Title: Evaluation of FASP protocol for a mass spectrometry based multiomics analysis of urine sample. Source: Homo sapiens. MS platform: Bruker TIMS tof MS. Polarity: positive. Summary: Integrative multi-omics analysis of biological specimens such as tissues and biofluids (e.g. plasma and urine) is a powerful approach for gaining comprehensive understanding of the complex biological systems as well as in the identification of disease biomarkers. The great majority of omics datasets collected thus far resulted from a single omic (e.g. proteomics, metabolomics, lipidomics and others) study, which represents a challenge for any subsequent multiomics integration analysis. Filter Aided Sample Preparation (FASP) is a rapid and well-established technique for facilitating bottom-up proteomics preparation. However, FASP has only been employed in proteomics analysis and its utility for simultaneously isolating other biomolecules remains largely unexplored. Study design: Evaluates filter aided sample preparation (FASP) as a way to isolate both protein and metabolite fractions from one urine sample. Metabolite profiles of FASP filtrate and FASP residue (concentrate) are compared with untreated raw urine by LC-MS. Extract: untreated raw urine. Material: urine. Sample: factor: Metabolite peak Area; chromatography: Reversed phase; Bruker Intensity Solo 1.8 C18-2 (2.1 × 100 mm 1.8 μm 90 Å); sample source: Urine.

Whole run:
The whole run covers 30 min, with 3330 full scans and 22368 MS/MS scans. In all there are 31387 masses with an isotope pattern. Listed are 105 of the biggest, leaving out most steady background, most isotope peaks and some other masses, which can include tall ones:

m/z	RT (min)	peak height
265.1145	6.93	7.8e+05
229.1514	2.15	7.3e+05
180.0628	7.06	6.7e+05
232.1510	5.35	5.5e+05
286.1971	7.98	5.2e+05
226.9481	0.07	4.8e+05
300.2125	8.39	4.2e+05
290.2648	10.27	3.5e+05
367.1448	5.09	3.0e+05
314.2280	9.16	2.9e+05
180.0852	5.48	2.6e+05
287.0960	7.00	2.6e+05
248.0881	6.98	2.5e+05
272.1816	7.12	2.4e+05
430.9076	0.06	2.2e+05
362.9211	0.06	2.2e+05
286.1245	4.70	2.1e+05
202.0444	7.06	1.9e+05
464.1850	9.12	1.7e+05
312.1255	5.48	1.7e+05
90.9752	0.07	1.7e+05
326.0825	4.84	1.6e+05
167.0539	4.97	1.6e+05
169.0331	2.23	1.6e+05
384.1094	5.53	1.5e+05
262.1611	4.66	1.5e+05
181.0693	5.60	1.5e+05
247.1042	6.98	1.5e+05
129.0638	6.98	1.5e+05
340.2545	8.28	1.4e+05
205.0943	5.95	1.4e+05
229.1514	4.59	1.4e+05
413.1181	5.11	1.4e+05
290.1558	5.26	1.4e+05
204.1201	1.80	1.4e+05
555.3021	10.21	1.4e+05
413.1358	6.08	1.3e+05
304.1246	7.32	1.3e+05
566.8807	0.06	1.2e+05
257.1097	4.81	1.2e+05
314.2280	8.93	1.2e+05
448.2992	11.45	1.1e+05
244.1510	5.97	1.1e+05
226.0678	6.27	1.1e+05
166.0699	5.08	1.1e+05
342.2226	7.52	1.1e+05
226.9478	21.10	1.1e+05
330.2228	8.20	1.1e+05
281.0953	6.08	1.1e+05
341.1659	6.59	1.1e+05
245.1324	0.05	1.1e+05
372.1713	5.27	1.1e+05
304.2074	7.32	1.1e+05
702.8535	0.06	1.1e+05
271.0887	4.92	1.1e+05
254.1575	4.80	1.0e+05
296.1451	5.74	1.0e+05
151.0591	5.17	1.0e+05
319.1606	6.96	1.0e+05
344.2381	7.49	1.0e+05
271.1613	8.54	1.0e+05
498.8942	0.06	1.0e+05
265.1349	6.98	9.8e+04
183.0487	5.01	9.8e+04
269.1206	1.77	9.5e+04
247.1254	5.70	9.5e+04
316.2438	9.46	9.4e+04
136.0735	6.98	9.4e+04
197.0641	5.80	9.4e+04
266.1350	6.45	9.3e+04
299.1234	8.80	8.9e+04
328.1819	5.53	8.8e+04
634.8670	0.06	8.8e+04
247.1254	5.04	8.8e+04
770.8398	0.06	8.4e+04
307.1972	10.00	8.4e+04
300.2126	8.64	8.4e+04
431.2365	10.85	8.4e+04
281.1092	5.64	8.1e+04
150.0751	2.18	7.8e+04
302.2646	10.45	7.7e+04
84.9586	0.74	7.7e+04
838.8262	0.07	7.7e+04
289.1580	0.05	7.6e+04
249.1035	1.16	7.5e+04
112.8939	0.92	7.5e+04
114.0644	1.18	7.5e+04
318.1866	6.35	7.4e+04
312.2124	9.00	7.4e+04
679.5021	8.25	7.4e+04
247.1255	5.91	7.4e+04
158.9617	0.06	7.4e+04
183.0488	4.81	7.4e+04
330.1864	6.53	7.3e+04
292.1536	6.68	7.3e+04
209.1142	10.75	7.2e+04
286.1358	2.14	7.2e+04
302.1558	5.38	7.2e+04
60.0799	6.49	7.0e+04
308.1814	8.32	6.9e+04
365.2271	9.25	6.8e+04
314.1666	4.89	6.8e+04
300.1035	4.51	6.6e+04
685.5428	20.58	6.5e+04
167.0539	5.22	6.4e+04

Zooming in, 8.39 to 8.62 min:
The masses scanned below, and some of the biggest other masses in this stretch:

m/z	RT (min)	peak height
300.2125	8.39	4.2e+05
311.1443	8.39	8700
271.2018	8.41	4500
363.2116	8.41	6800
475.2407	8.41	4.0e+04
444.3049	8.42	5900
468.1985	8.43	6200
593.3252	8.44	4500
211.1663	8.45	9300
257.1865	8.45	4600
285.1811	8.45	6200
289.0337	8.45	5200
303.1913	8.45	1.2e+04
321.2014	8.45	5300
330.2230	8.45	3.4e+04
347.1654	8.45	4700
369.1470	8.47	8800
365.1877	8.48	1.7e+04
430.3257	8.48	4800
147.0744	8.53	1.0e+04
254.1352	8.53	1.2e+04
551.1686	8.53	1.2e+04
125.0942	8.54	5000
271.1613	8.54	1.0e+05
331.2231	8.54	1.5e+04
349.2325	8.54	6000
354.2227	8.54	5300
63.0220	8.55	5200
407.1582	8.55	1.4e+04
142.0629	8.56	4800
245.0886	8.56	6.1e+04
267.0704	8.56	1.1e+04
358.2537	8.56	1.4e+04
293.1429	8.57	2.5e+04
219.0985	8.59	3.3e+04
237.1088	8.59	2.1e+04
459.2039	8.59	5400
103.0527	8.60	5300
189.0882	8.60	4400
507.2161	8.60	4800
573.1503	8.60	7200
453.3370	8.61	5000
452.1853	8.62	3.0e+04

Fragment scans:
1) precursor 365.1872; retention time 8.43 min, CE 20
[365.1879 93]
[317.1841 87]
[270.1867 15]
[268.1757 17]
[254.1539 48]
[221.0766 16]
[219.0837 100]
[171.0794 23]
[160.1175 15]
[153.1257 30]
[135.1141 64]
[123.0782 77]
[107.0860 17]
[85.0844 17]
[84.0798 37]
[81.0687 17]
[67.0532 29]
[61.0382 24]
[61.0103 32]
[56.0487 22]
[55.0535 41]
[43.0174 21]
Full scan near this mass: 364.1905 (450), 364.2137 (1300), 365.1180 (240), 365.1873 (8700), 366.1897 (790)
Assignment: Likely formula C16H32N2O3S2 ([M+H]+, ion C16H33N2O3S2+). This scan alone may not settle the call.
Candidates for C16H32N2O3S2 [M+H]+, with the chance of each:
0.13 CSCCC(CCCCC(=O)NCCCCC(N)C(=O)O)SC (in silico)
0.87 not listed
Fragment ions:
43.0174: C2H3O+
55.0535: C4H7+
56.0487: C3H6N+
61.0103: C2H5S+
67.0532: C5H7+
81.0687: C6H9+
84.0798: C5H10N+
107.0860: C8H11+
123.0782: C8H11O+
153.1257: C10H17O+
171.0794: C12H11O+
219.0837: C10H19OS2+
221.0766: C8H17N2OS2+
254.1539: C14H24NOS+
270.1867: C15H28NOS+
365.1879: precursor

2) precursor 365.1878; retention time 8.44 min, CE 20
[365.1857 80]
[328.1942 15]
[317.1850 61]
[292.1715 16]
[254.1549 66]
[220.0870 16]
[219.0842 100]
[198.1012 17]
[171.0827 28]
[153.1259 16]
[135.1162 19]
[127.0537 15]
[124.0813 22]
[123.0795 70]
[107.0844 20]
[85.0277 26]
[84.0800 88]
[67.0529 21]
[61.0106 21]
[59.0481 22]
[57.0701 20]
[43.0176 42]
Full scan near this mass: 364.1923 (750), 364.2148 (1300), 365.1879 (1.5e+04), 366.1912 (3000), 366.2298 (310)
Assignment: Precursor loses CH4S to 317.1850. By mass alone: 84.0800 C5H10N+, 59.0481 C3H7O+, 57.0701 C4H9+, 43.0176 C2H3O+. Commonly read as 84.0800 (lysine or pipecolate immonium), though other structures fit. Tentative formulas, best first: C19H29N2O3S+ 0.32.

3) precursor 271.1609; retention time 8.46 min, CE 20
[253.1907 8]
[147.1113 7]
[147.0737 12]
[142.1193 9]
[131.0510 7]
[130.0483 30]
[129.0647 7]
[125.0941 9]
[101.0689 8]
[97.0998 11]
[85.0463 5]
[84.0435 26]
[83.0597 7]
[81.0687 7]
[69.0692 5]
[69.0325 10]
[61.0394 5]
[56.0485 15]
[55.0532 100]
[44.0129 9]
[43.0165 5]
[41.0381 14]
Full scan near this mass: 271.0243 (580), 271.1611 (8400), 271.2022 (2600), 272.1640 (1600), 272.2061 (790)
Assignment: Tentatively the lipid FA 8:1 amide of glutamine (C13H22N2O4, [M+H]+).
Fragment ions:
41.0381: C3H5+
43.0165: C2H3O+
44.0129: CH2NO+
55.0532: C4H7+
56.0485: C3H6N+
69.0325: C4H5O+
69.0692: C5H9+
81.0687: C6H9+
83.0597: C4H7N2+
84.0435: C4H6NO+
97.0998: C7H13+
101.0689: C4H9N2O+
125.0941: C8H13O+
129.0647: C5H9N2O2+
130.0483: C5H8NO3+
147.1113: C6H15N2O2+

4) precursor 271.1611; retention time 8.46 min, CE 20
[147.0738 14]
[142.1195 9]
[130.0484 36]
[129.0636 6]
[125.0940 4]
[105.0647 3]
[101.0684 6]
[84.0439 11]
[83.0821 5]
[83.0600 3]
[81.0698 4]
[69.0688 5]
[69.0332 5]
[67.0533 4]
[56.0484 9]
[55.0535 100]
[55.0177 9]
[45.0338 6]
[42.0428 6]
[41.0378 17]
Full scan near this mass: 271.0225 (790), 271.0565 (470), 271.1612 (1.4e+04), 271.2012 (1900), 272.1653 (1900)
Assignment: Tentatively the lipid FA 8:1 amide of glutamine (C13H22N2O4, [M+H]+).
Fragment ions:
41.0378: C3H5+
45.0338: C2H5O+
55.0177: C3H3O+
55.0535: C4H7+
56.0484: C3H6N+
69.0332: C4H5O+
69.0688: C5H9+
81.0698: C6H9+
84.0439: C4H6NO+
125.0940: C8H13O+
129.0636: C5H9N2O2+
130.0484: C5H8NO3+
147.0738: C5H11N2O3+

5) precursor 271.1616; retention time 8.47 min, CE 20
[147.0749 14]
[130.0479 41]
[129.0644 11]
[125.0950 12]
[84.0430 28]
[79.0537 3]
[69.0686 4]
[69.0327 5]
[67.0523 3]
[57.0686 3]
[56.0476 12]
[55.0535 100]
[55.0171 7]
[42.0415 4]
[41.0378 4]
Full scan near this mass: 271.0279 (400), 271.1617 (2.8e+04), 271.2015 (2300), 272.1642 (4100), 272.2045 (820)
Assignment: Tentatively the lipid FA 8:1 amide of glutamine (C13H22N2O4, [M+H]+).
Fragment ions:
41.0378: C3H5+
55.0171: C3H3O+
55.0535: C4H7+
56.0476: C3H6N+
69.0327: C4H5O+
84.0430: C4H6NO+
125.0950: C8H13O+
129.0644: C5H9N2O2+
130.0479: C5H8NO3+
147.0749: C5H11N2O3+

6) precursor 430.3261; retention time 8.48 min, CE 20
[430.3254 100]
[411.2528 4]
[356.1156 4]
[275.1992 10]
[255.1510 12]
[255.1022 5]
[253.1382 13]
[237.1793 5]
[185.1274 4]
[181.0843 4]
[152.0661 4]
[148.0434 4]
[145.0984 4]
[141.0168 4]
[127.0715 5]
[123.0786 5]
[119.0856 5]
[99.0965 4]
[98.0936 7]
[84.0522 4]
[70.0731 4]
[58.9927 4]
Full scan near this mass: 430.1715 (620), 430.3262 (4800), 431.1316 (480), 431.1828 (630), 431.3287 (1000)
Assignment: Unassigned.

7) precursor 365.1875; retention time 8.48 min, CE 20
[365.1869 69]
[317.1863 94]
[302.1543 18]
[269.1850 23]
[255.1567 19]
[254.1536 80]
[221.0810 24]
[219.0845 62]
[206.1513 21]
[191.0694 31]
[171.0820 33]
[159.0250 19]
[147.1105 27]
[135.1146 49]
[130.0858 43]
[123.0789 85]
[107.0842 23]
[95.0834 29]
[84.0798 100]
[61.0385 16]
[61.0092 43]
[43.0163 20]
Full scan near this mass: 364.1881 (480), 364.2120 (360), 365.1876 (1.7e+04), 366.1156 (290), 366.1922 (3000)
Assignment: Likely formula C16H32N2O3S2 ([M+H]+, ion C16H33N2O3S2+). This scan alone may not settle the call.
Candidates for C16H32N2O3S2 [M+H]+, with the chance of each:
0.13 CSCCC(CCCCC(=O)NCCCCC(N)C(=O)O)SC (in silico)
0.87 not listed
Fragment ions:
43.0163: C2H3O+
61.0092: C2H5S+
84.0798: C5H10N+
95.0834: C7H11+
107.0842: C8H11+
123.0789: C8H11O+
130.0858: C6H12NO2+
135.1146: C10H15+
147.1105: C6H15N2O2+
159.0250: C10H7S+
171.0820: C9H15OS+
191.0694: C11H11O3+
206.1513: C13H20NO+
219.0845: C10H19OS2+
254.1536: C14H24NOS+
269.1850: C14H25N2O3+
317.1863: C15H29N2O3S+
365.1869: precursor

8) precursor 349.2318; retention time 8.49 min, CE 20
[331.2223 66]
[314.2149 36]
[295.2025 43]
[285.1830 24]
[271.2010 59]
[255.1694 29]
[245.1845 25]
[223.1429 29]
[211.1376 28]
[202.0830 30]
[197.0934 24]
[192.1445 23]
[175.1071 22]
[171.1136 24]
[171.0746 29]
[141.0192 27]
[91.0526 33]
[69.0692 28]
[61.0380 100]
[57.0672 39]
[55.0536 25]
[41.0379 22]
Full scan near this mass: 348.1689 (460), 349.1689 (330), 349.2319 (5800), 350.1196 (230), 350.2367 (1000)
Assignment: Ion formula C21H33O4+; adduct and structure open. This scan alone may not settle the call. Some main peaks are unassigned, so the spectrum may be mixed.

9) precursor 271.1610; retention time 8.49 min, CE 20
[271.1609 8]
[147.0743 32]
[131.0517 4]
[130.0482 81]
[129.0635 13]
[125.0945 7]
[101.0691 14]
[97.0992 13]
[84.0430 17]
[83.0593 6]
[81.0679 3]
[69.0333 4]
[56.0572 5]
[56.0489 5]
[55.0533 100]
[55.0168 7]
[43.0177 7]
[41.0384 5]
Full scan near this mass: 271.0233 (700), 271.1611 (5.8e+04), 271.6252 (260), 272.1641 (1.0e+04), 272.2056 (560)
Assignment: Tentatively the lipid FA 8:1 amide of glutamine (C13H22N2O4, [M+H]+).
Fragment ions:
41.0384: C3H5+
43.0177: C2H3O+
55.0168: C3H3O+
55.0533: C4H7+
56.0489: C3H6N+
69.0333: C4H5O+
83.0593: C4H7N2+
84.0430: C4H6NO+
97.0992: C7H13+
101.0691: C4H9N2O+
125.0945: C8H13O+
129.0635: C5H9N2O2+
130.0482: C5H8NO3+
147.0743: C5H11N2O3+
271.1609: precursor

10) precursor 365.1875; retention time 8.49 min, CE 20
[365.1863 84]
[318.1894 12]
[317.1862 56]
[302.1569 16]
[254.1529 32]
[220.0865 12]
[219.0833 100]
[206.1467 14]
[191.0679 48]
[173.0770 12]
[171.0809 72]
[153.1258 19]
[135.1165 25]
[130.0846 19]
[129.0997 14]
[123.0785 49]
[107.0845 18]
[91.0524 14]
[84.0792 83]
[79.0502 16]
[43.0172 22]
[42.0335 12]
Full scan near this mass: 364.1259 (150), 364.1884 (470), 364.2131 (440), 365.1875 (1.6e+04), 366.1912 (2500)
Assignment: Likely formula C16H32N2O3S2 ([M+H]+, ion C16H33N2O3S2+). This scan alone may not settle the call.
Candidates for C16H32N2O3S2 [M+H]+, with the chance of each:
0.13 CSCCC(CCCCC(=O)NCCCCC(N)C(=O)O)SC (in silico)
0.87 not listed
Fragment ions:
42.0335: C2H4N+
43.0172: C2H3O+
84.0792: C5H10N+
91.0524: C7H7+
107.0845: C8H11+
123.0785: C8H11O+
129.0997: C6H13N2O+
130.0846: C6H12NO2+
135.1165: C10H15+
153.1258: C10H17O+
302.1569: C15H28NOS2+
317.1862: C15H29N2O3S+

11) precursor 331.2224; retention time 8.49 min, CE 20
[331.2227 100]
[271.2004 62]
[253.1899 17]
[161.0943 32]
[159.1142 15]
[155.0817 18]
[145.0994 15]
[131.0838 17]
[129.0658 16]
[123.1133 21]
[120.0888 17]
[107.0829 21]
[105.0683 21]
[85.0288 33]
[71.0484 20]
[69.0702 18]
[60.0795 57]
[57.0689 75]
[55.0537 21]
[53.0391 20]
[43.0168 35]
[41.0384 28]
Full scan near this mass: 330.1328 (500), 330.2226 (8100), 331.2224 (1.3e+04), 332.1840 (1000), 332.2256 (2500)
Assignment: Likely formula C21H30O3 ([M+H]+, ion C21H31O3+). This scan alone may not settle the call.
Candidates for C21H30O3 [M+H]+, with the chance of each:
0.14 Trestolone acetate, CC(=O)OC1CCC2C3C(C)CC4=CC(=O)CCC4C3CCC12C
0.06 16,17-Epoxypregnenolone, CC(=O)C12OC1CC1C3CC=C4CC(O)CCC4(C)C3CCC12C
0.05 Bezisterim, C#CC1(O)CCC2C3C(O)C=C4CC(O)CCC4(C)C3CCC21C
0.05 Dehydroepiandrosterone acetate, CC(=O)OC1CCC2(C)C(=CCC3C4CCC(=O)C4(C)CCC32)C1
0.70 not listed
Fragment ions:
41.0384: C3H5+
43.0168: C2H3O+
53.0391: C4H5+
55.0537: C4H7+
57.0689: C4H9+
69.0702: C5H9+
71.0484: C4H7O+
85.0288: C4H5O2+
105.0683: C8H9+
131.0838: C10H11+
145.0994: C11H13+
159.1142: C12H15+
161.0943: C11H13O+
331.2227: precursor

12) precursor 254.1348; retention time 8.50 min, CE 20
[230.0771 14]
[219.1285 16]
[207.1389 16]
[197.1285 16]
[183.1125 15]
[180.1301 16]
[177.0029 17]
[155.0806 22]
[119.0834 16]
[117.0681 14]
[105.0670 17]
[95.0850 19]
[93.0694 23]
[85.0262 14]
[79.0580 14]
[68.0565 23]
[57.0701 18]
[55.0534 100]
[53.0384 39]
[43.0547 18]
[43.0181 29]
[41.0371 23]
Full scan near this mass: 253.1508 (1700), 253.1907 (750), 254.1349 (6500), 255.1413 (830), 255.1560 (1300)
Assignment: Tentative composition C13H20NO4+. This scan alone may not settle the call.
Fragment ions:
41.0371: C3H5+
43.0181: C2H3O+
43.0547: C3H7+
53.0384: C4H5+
55.0534: C4H7+
57.0701: C4H9+
85.0262: C4H5O2+
93.0694: C7H9+
95.0850: C7H11+
117.0681: C9H9+
119.0834: C9H11+

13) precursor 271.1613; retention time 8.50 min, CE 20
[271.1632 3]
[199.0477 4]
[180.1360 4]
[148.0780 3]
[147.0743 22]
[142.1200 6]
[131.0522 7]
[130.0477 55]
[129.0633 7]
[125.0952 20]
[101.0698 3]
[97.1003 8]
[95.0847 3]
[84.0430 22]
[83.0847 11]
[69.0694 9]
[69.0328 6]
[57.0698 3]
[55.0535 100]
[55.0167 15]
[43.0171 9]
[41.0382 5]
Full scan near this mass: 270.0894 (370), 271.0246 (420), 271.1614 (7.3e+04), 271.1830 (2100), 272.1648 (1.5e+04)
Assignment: Tentatively the lipid FA 8:1 amide of glutamine (C13H22N2O4, [M+H]+).
Fragment ions:
41.0382: C3H5+
43.0171: C2H3O+
55.0167: C3H3O+
55.0535: C4H7+
69.0328: C4H5O+
69.0694: C5H9+
83.0847: C6H11+
84.0430: C4H6NO+
97.1003: C7H13+
125.0952: C8H13O+
129.0633: C5H9N2O2+
130.0477: C5H8NO3+
142.1200: C8H16NO+
147.0743: C5H11N2O3+
271.1632: precursor

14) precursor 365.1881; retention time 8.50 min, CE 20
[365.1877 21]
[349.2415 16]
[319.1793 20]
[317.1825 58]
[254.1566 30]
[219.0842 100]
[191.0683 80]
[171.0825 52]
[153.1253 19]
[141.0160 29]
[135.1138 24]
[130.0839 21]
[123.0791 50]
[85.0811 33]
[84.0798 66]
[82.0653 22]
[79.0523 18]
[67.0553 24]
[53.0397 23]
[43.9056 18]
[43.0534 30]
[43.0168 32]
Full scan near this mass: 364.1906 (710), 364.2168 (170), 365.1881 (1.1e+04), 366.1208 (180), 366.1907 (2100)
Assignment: Likely formula C16H32N2O3S2 ([M+H]+, ion C16H33N2O3S2+). This scan alone may not settle the call.
Candidates for C16H32N2O3S2 [M+H]+, with the chance of each:
0.13 CSCCC(CCCCC(=O)NCCCCC(N)C(=O)O)SC (in silico)
0.87 not listed
Fragment ions:
43.0168: C2H3O+
43.0534: C3H7+
53.0397: C4H5+
67.0553: C5H7+
79.0523: C6H7+
82.0653: C5H8N+
84.0798: C5H10N+
123.0791: C8H11O+
130.0839: C6H12NO2+
135.1138: C5H15N2O2+
141.0160: C2H9N2OS2+
153.1253: C10H17O+
171.0825: C9H15OS+
219.0842: C10H19OS2+
254.1566: C14H24NOS+
365.1877: precursor

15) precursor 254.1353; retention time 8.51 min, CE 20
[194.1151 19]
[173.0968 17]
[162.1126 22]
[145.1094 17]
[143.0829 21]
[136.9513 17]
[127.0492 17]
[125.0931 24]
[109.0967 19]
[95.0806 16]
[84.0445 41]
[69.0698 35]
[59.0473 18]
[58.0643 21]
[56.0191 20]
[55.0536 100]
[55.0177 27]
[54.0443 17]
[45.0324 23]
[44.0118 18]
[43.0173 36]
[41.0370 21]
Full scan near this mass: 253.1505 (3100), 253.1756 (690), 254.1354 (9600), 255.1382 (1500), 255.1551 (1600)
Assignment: Tentative composition C13H20NO4+. This scan alone may not settle the call.
Fragment ions:
41.0370: C3H5+
43.0173: C2H3O+
44.0118: CH2NO+
45.0324: C2H5O+
55.0177: C3H3O+
55.0536: C4H7+
58.0643: C3H8N+
59.0473: C3H7O+
69.0698: C5H9+
84.0445: C4H6NO+
143.0829: C11H11+
162.1126: C7H16NO3+
173.0968: C12H13O+
194.1151: C11H16NO2+

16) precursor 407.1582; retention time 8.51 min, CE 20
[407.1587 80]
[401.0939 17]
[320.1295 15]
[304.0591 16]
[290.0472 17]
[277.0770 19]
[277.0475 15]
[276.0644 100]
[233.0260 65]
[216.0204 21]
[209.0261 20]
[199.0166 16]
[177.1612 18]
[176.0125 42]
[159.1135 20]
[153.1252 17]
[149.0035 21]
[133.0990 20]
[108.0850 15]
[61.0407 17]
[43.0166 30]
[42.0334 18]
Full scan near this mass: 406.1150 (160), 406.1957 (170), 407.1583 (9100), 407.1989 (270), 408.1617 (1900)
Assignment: By mass alone: 43.0166 C2H3O+, 42.0334 C2H4N+.

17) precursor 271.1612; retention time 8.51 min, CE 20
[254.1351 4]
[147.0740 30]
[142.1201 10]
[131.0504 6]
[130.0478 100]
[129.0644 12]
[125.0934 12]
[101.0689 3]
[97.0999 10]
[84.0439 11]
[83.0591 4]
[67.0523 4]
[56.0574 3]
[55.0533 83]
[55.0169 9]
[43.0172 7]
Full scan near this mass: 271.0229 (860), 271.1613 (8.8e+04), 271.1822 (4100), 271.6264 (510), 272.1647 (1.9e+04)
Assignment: Tentatively the lipid FA 8:1 amide of glutamine (C13H22N2O4, [M+H]+).
Fragment ions:
43.0172: C2H3O+
55.0169: C3H3O+
55.0533: C4H7+
67.0523: C5H7+
83.0591: C4H7N2+
84.0439: C4H6NO+
97.0999: C7H13+
129.0644: C5H9N2O2+
130.0478: C5H8NO3+
142.1201: C8H16NO+
147.0740: C5H11N2O3+

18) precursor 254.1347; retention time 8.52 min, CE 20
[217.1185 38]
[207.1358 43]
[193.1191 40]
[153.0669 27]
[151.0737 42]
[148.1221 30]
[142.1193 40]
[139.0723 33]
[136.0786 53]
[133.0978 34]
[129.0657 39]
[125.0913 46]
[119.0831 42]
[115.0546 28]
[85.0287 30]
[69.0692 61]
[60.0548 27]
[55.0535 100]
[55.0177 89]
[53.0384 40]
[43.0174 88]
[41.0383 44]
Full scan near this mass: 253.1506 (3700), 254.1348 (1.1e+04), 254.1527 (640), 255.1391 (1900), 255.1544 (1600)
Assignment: Tentative composition C13H20NO4+. This scan alone may not settle the call.
Fragment ions:
41.0383: C3H5+
43.0174: C2H3O+
53.0384: C4H5+
55.0177: C3H3O+
55.0535: C4H7+
69.0692: C5H9+
85.0287: C4H5O2+
115.0546: C9H7+
119.0831: C9H11+
151.0737: C9H11O2+
193.1191: C12H17O2+

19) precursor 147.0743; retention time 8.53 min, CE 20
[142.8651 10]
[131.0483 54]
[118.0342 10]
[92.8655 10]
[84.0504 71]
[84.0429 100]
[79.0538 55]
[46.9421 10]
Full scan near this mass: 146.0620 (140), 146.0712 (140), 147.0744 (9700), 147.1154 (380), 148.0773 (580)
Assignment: Elutes with scan 4, which has this ion among its fragments, so it may be a piece broken off in the ion source. Going by this scan only: Tentative composition C5H11N2O3+. This ion alone may not settle the call. Some main peaks are unassigned, so the spectrum may be mixed.

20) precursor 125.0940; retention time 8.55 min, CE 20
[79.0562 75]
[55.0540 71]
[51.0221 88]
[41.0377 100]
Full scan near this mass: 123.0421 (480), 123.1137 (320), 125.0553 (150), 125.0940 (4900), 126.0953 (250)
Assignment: Elutes with scan 5, which has this ion among its fragments, so it may be a piece formed before the scan. Going by this scan only: Tentative composition C8H13O+.
Fragment ions:
41.0377: C3H5+
51.0221: C4H3+
55.0540: C4H7+

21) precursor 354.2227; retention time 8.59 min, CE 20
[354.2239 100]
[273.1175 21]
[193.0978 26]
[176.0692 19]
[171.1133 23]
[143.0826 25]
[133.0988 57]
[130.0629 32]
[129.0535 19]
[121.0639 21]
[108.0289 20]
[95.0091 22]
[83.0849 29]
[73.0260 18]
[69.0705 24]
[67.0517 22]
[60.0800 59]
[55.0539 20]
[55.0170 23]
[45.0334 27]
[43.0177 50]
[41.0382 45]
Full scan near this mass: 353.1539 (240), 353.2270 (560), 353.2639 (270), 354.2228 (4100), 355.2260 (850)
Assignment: Tentative composition C19H32NO5+. This scan alone may not settle the call.
Fragment ions:
41.0382: C3H5+
43.0177: C2H3O+
45.0334: C2H5O+
55.0170: C3H3O+
55.0539: C4H7+
60.0800: C3H10N+
69.0705: C5H9+
83.0849: C6H11+
108.0289: C2H6NO4+
121.0639: C8H9O+
129.0535: C6H9O3+
130.0629: C9H8N+
133.0988: C10H13+
176.0692: C10H10NO2+
354.2239: precursor

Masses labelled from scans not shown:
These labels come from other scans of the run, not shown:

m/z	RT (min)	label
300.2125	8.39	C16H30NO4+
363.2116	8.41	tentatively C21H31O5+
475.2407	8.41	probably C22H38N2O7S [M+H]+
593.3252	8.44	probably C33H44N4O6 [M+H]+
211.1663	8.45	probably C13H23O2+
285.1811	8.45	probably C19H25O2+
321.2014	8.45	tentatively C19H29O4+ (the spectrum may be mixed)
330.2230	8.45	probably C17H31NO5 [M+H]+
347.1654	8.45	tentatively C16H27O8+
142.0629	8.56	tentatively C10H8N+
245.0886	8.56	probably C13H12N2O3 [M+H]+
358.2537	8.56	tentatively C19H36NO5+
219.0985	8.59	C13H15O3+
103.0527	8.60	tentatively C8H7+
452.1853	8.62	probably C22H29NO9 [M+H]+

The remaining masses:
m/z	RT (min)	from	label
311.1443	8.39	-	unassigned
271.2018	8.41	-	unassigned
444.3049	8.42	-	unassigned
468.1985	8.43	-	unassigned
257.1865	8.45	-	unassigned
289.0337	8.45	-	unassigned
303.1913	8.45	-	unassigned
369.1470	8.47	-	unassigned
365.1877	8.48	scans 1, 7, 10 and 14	probably C16H32N2O3S2 [M+H]+
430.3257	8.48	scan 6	unassigned
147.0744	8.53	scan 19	tentatively C5H11N2O3+ (the spectrum may be mixed)
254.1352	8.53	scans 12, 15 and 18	tentatively C13H20NO4+
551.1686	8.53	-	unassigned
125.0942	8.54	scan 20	tentatively C8H13O+
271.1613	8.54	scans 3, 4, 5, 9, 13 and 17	tentatively FA 8:1 amide of glutamine, C13H22N2O4 [M+H]+
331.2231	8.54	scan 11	probably C21H30O3 [M+H]+
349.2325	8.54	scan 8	probably C21H33O4+ (the spectrum may be mixed)
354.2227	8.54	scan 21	tentatively C19H32NO5+
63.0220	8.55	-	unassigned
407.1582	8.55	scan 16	unassigned
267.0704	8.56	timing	probably [M+Na]+ of the molecule that gives 245.0886 (C13H12N2O3)
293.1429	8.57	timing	probably [M+Na]+ of the molecule that gives 271.1613 (tentatively FA 8:1 amide of glutamine)
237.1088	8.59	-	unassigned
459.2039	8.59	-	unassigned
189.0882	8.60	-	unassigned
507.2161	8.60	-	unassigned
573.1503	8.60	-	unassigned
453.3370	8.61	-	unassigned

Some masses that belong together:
- At 8.54 min, 2 masses probably come from one molecule, tentatively FA 8:1 amide of glutamine (C13H22N2O4): 271.1613 [M+H]+ and 293.1429 [M+Na]+.
- At 8.56 min, 2 masses probably come from one molecule, C13H12N2O3: 245.0886 [M+H]+ and 267.0704 [M+Na]+.